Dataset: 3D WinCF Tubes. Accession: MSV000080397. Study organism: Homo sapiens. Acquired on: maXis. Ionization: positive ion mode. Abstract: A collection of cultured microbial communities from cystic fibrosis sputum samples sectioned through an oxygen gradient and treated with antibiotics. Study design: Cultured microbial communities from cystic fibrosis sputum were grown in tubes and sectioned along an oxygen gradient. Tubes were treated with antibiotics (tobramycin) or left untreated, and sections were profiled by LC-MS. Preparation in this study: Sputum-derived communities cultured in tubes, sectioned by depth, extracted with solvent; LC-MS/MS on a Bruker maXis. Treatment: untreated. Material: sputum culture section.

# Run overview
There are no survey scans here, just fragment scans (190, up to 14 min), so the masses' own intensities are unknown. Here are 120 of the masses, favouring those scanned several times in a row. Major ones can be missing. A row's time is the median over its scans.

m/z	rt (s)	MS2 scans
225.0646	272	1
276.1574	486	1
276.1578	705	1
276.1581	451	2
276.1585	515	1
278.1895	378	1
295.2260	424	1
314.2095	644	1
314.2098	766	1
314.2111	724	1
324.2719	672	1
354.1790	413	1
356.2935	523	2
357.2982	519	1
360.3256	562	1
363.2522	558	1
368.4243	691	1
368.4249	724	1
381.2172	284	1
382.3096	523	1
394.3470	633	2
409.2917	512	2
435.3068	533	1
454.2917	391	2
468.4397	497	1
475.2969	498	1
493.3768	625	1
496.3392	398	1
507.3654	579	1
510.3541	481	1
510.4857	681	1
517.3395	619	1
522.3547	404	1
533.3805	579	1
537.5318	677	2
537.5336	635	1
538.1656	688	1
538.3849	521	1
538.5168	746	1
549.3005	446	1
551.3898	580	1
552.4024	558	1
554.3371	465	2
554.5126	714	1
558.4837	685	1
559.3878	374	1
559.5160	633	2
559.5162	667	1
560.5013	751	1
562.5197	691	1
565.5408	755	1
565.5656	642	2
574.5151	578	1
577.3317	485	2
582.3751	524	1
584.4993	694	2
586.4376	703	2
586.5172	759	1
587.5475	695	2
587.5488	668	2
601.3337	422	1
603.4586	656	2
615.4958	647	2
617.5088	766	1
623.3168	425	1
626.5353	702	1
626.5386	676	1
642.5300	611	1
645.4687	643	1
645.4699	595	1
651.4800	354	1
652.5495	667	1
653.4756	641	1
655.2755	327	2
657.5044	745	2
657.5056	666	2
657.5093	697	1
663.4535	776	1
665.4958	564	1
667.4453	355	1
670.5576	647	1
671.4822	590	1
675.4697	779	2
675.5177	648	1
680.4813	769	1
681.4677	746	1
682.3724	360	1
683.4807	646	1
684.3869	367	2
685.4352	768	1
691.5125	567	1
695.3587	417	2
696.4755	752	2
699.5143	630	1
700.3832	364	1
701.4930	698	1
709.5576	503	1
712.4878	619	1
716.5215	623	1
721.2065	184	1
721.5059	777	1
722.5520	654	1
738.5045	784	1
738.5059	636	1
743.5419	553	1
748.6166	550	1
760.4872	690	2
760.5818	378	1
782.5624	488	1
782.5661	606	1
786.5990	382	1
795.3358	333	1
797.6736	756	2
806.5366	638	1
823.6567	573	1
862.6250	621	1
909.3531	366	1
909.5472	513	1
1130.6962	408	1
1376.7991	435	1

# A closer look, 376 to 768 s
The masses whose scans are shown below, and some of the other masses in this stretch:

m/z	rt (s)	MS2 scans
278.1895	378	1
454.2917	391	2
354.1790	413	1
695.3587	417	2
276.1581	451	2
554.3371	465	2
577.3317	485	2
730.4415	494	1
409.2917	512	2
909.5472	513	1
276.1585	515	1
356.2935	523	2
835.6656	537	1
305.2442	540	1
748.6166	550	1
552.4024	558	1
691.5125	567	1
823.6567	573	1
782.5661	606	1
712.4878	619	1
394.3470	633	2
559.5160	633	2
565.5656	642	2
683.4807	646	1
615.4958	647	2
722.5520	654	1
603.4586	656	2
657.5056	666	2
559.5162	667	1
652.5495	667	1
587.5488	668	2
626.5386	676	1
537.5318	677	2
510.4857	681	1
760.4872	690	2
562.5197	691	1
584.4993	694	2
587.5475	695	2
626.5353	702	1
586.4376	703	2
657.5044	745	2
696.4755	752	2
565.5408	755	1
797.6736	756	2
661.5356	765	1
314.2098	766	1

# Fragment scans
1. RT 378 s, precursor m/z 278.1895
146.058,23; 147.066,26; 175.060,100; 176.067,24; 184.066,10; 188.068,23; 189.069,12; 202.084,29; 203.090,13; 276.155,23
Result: No confident formula. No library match.

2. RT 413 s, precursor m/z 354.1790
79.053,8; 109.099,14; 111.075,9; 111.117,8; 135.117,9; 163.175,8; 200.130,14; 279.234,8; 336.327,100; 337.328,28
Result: By mass alone: 135.117 C10H15+, 111.117 C8H15+. No confident formula. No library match.

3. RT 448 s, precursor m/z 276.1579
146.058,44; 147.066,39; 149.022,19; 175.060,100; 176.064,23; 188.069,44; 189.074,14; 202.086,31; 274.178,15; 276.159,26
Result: Ion formula probably C16H22NO3+.

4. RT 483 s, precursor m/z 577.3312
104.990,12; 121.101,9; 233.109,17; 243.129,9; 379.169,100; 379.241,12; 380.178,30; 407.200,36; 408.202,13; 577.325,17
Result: By mass alone: 121.101 C9H13+. No confident formula. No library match.

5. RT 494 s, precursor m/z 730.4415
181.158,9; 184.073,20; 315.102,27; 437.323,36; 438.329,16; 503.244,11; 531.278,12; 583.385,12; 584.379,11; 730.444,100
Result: Precursor ion composition C41H65NO8P+; no structure assigned.
Peak formulas, by exact mass:
  181.158 C12H21O+
  184.073 C5H15NO4P+
  315.102 C21H15O3+
  437.323 C26H45O5+
  730.444 C41H65NO8P+ (precursor)

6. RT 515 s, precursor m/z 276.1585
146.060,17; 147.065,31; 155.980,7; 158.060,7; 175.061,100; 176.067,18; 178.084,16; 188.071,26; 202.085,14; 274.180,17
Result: C16H22NO3+; most likely C16H21NO3 as [M+H]+. No structure assigned.
Peak formulas, by exact mass:
  146.060 C9H8NO+ (C7H14O2 lost)
  158.060 C10H8NO+ (C6H14O2 lost)
  188.071 C11H10NO2+ (C5H12O lost)
  202.085 C12H12NO2+ (C4H10O lost)

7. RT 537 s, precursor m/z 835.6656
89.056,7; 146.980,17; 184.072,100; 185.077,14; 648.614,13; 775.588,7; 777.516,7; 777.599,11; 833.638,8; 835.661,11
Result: Ion formula probably C49H92N2O6P+. Class: Sphingolipids.
Peak formulas, by exact mass:
  184.072 C5H15NO4P+
  835.661 C49H92N2O6P+ (precursor)

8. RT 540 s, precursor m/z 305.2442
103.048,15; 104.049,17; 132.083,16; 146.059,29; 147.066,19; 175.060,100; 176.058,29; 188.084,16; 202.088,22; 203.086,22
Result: By mass alone: 104.049 C7H6N+. No confident formula. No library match.

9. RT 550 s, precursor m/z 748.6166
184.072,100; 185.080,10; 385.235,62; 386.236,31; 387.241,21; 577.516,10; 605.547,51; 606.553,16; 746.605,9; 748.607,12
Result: [M+H]+ of PC O-34:0, C42H86NO7P (rule-based lipid annotation).
Peak formulas, by exact mass:
  184.072 C5H15NO4P+
  185.080 C9H13O4+
  605.547 C39H73O4+

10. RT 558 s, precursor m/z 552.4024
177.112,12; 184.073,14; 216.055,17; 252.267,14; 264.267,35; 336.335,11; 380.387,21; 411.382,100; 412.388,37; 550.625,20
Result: Ion formula probably C28H59NO7P+. Class: Glycerophospholipids.
Peak formulas, by exact mass:
  184.073 C5H15NO4P+
  252.267 C17H34N+
  264.267 C18H34N+
  380.387 C25H50NO+ (C3H9O6P lost)
  411.382 C26H51O3+ (C2H8NO4P lost)

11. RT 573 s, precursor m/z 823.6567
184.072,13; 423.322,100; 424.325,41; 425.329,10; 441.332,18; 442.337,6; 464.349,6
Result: Ion formula C54H88NaO4+; adduct and structure open. Class: Steroids and steroid derivatives.

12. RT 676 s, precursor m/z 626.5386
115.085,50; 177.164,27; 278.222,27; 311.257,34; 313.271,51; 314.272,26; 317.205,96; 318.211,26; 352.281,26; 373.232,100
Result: By mass alone: 115.085 C5H11N2O+. No confident formula. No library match.

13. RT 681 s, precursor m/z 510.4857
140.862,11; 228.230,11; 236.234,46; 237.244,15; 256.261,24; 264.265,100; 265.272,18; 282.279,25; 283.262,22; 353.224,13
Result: Fragments are those of a ceramide. Mass fits Cer 32:1;O2, C32H63NO3, as [M+H]+.
Peak formulas, by exact mass:
  228.230 C14H30NO+
  256.261 C16H34NO+
  264.265 C18H34N+
  282.279 C18H36NO+
  283.262 C18H35O2+

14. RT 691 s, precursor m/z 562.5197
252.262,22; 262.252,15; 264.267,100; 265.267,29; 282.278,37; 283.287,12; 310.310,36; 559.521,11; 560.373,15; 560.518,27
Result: The fragments point to ceramide: Cer 18:1;O2/18:2, C36H67NO3, [M+H]+.
Peak formulas, by exact mass:
  262.252 C18H32N+
  264.267 C18H34N+
  282.278 C18H36NO+
  310.310 C20H40NO+

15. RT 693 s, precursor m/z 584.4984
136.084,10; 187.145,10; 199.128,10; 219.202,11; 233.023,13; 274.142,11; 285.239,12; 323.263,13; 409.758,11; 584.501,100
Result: Elutes with scan 14, and the two masses fit one molecule, C36H67NO3, as [M+H]+ there and [M+Na]+ here. That would make the ion C36H67NNaO3+.

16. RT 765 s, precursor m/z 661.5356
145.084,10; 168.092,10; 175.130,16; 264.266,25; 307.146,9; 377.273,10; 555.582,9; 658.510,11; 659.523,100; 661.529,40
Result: Ion formula probably C36H73N2O8+.

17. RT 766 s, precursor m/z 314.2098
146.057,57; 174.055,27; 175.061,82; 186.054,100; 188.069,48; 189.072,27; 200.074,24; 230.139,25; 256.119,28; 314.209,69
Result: Ion formula probably C20H28NO2+.

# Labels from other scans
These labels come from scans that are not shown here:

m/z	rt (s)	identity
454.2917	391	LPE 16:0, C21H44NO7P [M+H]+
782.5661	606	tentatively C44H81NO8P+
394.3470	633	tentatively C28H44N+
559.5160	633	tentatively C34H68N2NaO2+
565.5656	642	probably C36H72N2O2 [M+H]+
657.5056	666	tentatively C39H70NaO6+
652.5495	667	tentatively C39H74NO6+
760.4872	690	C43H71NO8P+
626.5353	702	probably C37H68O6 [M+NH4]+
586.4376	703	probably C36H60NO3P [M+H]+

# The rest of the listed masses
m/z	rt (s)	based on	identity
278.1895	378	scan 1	unlabelled
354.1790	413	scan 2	unlabelled
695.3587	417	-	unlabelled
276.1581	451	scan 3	tentatively C16H22NO3+
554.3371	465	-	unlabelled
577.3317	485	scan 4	unlabelled
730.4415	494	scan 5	C41H65NO8P+
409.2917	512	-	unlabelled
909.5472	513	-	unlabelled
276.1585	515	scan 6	probably C16H21NO3 [M+H]+
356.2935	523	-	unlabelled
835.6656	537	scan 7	tentatively C49H92N2O6P+
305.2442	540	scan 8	unlabelled
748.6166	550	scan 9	PC O-34:0, C42H86NO7P [M+H]+
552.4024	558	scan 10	tentatively C28H59NO7P+
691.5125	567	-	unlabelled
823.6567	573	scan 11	C54H88NaO4+
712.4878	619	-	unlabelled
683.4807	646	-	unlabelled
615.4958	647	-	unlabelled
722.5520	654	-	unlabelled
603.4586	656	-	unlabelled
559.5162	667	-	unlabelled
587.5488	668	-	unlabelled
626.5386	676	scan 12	unlabelled
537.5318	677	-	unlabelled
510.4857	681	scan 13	Cer 32:1;O2, C32H63NO3 [M+H]+
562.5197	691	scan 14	Cer 18:1;O2/18:2, C36H67NO3 [M+H]+
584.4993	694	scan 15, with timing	probably [M+Na]+ of the molecule that gives 562.5197 (Cer 18:1;O2/18:2)
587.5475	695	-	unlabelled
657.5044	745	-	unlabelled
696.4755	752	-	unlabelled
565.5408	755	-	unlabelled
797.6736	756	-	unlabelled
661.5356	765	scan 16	tentatively C36H73N2O8+
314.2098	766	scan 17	tentatively C20H28NO2+

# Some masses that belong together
- At 691 s, 2 masses probably come from one molecule, Cer 18:1;O2/18:2 (C36H67NO3): 562.5197 [M+H]+ and 584.4993 [M+Na]+.